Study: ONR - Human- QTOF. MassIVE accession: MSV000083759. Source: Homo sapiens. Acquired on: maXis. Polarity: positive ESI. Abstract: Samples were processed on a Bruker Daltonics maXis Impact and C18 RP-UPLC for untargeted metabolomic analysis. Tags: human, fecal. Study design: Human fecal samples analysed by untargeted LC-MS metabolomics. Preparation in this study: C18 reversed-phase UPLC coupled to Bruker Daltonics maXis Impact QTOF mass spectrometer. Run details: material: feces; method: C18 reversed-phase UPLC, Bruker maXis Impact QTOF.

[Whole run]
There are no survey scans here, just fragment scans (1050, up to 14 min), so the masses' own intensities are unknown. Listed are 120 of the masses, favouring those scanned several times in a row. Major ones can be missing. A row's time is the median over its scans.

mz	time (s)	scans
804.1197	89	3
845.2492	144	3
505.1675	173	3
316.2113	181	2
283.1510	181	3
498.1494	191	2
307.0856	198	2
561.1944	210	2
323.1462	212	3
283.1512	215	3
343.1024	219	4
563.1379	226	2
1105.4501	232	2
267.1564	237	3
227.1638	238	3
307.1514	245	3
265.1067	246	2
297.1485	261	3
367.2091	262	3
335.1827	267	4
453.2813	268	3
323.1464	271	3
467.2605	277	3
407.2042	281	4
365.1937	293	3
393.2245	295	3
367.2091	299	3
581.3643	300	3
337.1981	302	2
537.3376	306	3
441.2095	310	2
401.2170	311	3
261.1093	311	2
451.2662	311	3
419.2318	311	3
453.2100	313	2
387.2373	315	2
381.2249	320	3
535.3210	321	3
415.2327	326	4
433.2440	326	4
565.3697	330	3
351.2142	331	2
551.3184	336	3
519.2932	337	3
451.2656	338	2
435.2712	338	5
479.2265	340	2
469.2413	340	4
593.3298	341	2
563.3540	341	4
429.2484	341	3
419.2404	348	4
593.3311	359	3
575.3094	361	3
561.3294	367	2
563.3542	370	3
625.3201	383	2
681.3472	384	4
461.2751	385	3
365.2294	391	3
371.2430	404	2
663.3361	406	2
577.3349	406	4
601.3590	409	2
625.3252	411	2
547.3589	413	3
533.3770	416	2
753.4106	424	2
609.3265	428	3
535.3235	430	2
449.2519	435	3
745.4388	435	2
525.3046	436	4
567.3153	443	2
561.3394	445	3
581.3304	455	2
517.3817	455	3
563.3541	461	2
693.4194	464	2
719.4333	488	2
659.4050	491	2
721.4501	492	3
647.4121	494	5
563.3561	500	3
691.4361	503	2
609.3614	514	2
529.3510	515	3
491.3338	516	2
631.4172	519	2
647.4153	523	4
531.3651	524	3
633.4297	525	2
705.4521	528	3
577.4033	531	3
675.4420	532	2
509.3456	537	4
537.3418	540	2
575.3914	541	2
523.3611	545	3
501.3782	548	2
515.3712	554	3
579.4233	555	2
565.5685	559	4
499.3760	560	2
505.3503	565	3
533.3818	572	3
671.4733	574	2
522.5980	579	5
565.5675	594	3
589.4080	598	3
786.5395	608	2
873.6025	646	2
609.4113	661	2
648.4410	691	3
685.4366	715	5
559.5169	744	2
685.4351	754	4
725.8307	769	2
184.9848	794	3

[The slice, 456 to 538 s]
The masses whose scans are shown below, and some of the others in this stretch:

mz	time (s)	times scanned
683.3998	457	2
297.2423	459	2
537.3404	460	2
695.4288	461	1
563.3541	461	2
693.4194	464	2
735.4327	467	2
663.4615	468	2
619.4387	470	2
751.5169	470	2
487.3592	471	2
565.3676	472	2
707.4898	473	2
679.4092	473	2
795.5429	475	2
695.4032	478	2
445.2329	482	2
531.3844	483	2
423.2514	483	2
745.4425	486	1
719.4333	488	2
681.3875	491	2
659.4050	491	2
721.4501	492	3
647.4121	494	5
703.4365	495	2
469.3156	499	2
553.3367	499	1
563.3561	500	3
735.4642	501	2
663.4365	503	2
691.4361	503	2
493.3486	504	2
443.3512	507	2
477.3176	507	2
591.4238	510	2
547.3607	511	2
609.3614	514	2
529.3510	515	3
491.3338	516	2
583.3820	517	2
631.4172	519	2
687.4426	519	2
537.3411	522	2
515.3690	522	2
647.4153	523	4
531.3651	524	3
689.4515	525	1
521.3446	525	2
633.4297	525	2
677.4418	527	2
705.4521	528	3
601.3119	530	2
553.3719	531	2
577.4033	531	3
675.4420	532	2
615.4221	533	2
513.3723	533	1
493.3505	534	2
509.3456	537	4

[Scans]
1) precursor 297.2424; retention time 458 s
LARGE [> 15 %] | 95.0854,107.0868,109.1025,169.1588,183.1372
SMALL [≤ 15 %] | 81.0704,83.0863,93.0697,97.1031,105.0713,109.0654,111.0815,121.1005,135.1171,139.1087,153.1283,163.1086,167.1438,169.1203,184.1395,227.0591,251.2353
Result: Composition C18H33O3+; not identified further.
Assigned peaks: 251.2353 = C17H31O+ loss of CH2O2 | 183.1372 = C11H19O2+ | 169.1588 = C11H21O+ | 167.1438 = C11H19O+ | 153.1283 = C10H17O+ | 135.1171 = C10H15+ | 121.1005 = C9H13+ | 111.0815 = C7H11O+ | 109.0654 = C7H9O+ | 95.0854 = C7H11+ | 93.0697 = C7H9+ | 83.0863 = C6H11+ | 81.0704 = C6H9+

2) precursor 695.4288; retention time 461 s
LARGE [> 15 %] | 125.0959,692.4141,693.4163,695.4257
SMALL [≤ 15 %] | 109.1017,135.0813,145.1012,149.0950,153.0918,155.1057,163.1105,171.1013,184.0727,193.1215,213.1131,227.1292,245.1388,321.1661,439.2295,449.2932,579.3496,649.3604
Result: Fragments with one fitting formula: 135.0813 C9H11O+, 109.1017 C8H13+. Formula: undetermined. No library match.

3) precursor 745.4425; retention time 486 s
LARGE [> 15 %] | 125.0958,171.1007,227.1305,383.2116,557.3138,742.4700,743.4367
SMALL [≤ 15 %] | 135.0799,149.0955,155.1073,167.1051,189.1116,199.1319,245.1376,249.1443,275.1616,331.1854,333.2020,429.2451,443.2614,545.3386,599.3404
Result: Fragments with one fitting formula: 155.1073 C9H15O2+. Formula: undetermined. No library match.

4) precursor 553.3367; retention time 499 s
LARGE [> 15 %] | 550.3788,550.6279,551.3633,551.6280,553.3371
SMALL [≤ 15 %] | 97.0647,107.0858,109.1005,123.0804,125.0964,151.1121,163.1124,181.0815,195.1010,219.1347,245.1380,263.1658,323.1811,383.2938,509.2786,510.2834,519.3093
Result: Fragments with one fitting formula: 163.1124 C11H15O+, 107.0858 C8H11+. Formula: undetermined. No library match.

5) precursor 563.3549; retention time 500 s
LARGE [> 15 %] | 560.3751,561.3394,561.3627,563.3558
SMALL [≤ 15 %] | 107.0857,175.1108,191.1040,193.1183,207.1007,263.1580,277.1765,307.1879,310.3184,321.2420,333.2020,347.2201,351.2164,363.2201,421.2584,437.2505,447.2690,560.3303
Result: Fragments with one fitting formula: 107.0857 C8H11+. Formula: undetermined. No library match.

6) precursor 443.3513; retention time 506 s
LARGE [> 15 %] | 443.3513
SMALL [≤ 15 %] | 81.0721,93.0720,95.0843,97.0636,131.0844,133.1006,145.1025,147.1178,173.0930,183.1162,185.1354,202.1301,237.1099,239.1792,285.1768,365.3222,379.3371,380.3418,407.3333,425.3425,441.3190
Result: Composition C29H47O3+; not identified further.
Assigned peaks: 443.3513 = C29H47O3+ precursor | 425.3425 = C29H45O2+ loss of H2O | 407.3333 = C29H43O+ loss of 2 H2O | 380.3418 = C28H44+• | 379.3371 = C28H43+ loss of CH2O2 + H2O | 365.3222 = C27H41+ loss of C2H6O3 | 239.1792 = C18H23+ | 183.1162 = C14H15+ | 147.1178 = C11H15+ | 133.1006 = C10H13+ | 131.0844 = C10H11+ | 97.0636 = C6H9O+ | 95.0843 = C7H11+
Ranked candidates for C29H46O3 [M+H]+: 10% CC(CCC(C)C1CCC2C3=C(CCC21C)C1(C)CCC(O)CC12OC2C3O)C1CC1C | 5% 7-dehydroporiferasterol peroxide, CCC(C=CC(C)C1CCC2C1(C)CCC1C23C=CC2(CC(O)CCC12C)OO3)C(C)C | 3% C=C1C(O)CC(=CC=C2CCCC3(C)C2CCC3C(C)CCCC2(O)CCCC2)CC1O | 82% something else

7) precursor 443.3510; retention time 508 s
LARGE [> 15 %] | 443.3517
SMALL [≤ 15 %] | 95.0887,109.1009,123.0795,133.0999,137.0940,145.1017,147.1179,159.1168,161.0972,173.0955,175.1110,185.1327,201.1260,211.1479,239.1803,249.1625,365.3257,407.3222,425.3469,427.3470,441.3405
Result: Composition C29H47O3+; not identified further. Likely class: Steroids and steroid derivatives.
Assigned peaks: 443.3517 = C29H47O3+ precursor | 239.1803 = C18H23+ | 211.1479 = C16H19+ | 201.1260 = C14H17O+ | 185.1327 = C14H17+ | 175.1110 = C12H15O+ | 173.0955 = C12H13O+ | 161.0972 = C11H13O+ | 159.1168 = C12H15+ | 147.1179 = C11H15+ | 145.1017 = C11H13+ | 133.0999 = C10H13+ | 123.0795 = C8H11O+ | 109.1009 = C8H13+
Ranked candidates for C29H46O3 [M+H]+: 13% CC(=O)C1CC(O)CC2=CC(=O)C3C4CCC(C(C)CCCC(C)C)C4(C)CCC3C21C | 5% CC(=O)OC1=CC(O)CC2=CCC3C(CCC4(C)C(C(C)CCCC(C)C)CCC34)C21C | 5% CC(=O)OC1CCCC2=CC=C3C4CCC(C(C)CCCC(C)(C)O)C4(C)CCC3C21C | 77% something else

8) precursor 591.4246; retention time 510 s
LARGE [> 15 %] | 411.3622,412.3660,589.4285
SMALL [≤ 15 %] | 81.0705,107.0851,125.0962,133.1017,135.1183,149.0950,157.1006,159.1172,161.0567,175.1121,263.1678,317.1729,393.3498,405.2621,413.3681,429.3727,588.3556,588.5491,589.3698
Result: C35H59O7+; most likely C35H58O7 as [M+H]+. No structure assigned.
Assigned peaks: 429.3727 = C29H49O2+ | 411.3622 = C29H47O+ | 317.1729 = C19H25O4+
Ranked candidates for C35H58O7 [M+H]+: 47% CCC(CCC(C)C1CCC2C3C(=O)C=C4CC(OC5OC(CO)C(O)C(O)C5O)CCC4(C)C3CCC12C)C(C)C | 53% something else

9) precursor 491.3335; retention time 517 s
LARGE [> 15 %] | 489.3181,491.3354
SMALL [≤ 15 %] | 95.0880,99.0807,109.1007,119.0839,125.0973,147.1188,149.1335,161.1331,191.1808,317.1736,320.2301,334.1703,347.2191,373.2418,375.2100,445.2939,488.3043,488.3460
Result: Tentative composition C27H48NaO6+. A better scan would help confirm this.

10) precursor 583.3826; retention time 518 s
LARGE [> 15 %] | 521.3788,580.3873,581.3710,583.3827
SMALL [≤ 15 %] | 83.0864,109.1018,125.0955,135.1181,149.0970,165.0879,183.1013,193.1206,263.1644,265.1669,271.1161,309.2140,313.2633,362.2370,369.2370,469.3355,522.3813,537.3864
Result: Fragments with one fitting formula: 149.0970 C10H13O+, 109.1018 C8H13+, 83.0864 C6H11+. Formula: undetermined. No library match.

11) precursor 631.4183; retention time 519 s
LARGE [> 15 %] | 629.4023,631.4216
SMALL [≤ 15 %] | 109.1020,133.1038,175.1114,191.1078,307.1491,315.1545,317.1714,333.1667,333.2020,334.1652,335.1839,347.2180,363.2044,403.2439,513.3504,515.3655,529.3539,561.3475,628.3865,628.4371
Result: Tentative composition C35H60NaO8+.

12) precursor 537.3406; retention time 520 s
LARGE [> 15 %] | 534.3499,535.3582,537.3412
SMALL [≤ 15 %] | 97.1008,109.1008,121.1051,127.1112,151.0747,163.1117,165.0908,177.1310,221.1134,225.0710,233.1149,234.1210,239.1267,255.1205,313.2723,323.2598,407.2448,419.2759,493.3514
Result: Neutral losses: CO2 to 493.3514. Fragments with one fitting formula: 109.1008 C8H13+, 97.1008 C7H13+. Formula: undetermined. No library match.

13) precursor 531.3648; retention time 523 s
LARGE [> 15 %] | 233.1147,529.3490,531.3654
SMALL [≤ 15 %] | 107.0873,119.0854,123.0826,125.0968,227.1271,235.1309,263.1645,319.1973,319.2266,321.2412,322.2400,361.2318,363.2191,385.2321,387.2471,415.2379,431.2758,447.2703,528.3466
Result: Tentative composition C30H52NaO6+.

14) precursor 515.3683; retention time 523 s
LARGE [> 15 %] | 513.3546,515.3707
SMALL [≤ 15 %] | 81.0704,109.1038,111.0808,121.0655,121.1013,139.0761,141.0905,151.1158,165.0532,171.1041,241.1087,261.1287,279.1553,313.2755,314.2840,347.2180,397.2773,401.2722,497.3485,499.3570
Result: Fragments with one fitting formula: 121.1013 C9H13+, 121.0655 C8H9O+, 81.0704 C6H9+. Formula: undetermined. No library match.

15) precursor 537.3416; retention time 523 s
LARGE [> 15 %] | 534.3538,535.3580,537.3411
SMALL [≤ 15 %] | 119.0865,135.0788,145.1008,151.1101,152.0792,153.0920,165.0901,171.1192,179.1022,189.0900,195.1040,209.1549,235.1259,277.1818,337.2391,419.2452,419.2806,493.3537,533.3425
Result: Neutral losses: CO2 to 493.3537. Fragments with one fitting formula: 153.0920 C9H13O2+, 145.1008 C11H13+, 119.0865 C9H11+. Formula: undetermined. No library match.

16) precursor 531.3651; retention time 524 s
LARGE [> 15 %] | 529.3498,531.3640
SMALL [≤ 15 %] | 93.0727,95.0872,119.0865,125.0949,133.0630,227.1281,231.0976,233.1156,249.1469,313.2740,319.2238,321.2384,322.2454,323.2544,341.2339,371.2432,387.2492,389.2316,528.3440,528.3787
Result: Tentative composition C30H52NaO6+.

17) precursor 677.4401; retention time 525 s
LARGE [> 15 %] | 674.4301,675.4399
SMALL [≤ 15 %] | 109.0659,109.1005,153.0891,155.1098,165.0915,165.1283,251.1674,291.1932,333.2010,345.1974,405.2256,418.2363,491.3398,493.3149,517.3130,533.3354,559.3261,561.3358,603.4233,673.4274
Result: Fragments with one fitting formula: 165.1283 C11H17O+, 109.0659 C7H9O+. Formula: undetermined. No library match.

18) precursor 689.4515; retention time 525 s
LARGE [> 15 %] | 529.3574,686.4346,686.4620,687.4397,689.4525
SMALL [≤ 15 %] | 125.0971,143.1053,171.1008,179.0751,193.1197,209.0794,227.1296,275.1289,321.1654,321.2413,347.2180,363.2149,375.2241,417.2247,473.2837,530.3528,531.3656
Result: Formula: undetermined. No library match.

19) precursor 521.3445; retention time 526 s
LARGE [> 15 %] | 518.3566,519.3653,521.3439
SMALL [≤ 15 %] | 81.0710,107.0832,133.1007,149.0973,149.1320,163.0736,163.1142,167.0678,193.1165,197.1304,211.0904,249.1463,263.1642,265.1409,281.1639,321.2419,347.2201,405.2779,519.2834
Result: Fragments with one fitting formula: 149.1320 C11H17+, 133.1007 C10H13+, 81.0710 C6H9+. Formula: undetermined. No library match.

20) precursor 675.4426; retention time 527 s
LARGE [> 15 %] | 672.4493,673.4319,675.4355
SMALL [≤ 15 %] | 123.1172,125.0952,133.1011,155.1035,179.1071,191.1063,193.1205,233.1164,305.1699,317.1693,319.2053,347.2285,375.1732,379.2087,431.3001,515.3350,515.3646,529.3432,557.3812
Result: Fragments with one fitting formula: 133.1011 C10H13+, 123.1172 C9H15+. Formula: undetermined. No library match.

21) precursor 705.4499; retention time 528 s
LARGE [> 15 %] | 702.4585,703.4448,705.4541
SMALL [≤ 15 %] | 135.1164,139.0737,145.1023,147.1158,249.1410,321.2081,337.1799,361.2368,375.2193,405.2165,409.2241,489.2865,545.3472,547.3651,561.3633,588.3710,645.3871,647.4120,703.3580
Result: Fragments with one fitting formula: 145.1023 C11H13+, 135.1164 C10H15+. Formula: undetermined. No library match.

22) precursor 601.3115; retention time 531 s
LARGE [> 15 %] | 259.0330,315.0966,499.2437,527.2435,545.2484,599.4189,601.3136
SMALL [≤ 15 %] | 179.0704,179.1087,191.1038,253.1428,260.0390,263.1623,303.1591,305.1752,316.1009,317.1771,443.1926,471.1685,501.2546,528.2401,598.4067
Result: C28H51NaO10P+; most likely C28H51O10P as [M+Na]+. No structure assigned. A better scan would help confirm this.
Assigned peaks: 601.3136 = C28H51NaO10P+ precursor | 545.2484 = C24H43NaO10P+ loss of C4H8 | 501.2546 = C23H43NaO8P+ | 305.1752 = C18H25O4+ | 303.1591 = C18H23O4+ | 259.0330 = C8H13NaO6P+ | 191.1038 = C10H16NaO2+ | 179.0704 = C10H11O3+

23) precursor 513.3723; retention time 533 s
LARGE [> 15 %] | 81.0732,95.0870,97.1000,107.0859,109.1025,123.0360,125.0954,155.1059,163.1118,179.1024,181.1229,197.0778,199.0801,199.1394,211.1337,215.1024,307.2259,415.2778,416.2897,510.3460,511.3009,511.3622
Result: Fragments with one fitting formula: 107.0859 C8H11+, 97.1000 C7H13+. Formula: undetermined. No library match.

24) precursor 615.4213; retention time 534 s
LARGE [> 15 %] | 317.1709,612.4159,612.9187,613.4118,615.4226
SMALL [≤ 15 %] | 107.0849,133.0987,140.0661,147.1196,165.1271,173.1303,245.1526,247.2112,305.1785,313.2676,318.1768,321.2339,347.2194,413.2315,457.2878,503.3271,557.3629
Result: Tentative composition C35H60NaO7+.

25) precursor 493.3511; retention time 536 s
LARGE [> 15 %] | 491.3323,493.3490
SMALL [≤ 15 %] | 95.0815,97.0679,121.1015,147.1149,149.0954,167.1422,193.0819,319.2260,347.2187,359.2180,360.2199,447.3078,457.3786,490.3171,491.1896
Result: Neutral losses: C2H6O to 447.3078. Fragments with one fitting formula: 121.1015 C9H13+. Formula: undetermined. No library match.

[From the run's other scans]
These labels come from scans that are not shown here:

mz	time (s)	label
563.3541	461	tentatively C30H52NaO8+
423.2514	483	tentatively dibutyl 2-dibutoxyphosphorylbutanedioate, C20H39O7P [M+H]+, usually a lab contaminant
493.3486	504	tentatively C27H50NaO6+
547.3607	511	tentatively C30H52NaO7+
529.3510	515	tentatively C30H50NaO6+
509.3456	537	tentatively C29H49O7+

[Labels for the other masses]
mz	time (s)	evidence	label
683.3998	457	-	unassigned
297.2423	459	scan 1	C18H33O3+
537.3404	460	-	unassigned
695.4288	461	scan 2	unassigned
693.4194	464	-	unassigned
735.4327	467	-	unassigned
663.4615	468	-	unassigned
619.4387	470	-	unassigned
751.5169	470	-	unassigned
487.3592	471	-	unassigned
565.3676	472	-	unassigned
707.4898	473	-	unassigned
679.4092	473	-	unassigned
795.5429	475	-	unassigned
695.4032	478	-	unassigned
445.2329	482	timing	probably [M+Na]+ of the molecule that gives 423.2514 (tentatively dibutyl 2-dibutoxyphosphorylbutanedioate), usually a lab contaminant
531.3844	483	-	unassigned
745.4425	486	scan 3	unassigned
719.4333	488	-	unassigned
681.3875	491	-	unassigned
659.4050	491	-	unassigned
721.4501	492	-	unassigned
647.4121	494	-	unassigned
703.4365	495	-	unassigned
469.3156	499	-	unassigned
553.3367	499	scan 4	unassigned
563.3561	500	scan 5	unassigned
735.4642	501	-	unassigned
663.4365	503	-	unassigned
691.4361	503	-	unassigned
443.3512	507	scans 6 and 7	C29H47O3+
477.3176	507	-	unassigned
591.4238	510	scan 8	probably C35H58O7 [M+H]+
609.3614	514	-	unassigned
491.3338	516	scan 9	tentatively C27H48NaO6+
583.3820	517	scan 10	unassigned
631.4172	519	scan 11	tentatively C35H60NaO8+
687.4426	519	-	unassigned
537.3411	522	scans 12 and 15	unassigned
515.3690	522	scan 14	unassigned
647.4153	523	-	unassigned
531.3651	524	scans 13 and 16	tentatively C30H52NaO6+
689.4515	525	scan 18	unassigned
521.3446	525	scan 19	unassigned
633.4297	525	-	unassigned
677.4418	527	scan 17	unassigned
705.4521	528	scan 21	unassigned
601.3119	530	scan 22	probably C28H51O10P [M+Na]+
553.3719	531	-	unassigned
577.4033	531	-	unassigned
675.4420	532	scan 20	unassigned
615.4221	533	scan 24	tentatively C35H60NaO7+
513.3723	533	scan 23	unassigned
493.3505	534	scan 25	unassigned

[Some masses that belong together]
- At 483 s, 2 masses probably come from one molecule, tentatively dibutyl 2-dibutoxyphosphorylbutanedioate (C20H39O7P), usually a lab contaminant: 423.2514 [M+H]+ and 445.2329 [M+Na]+.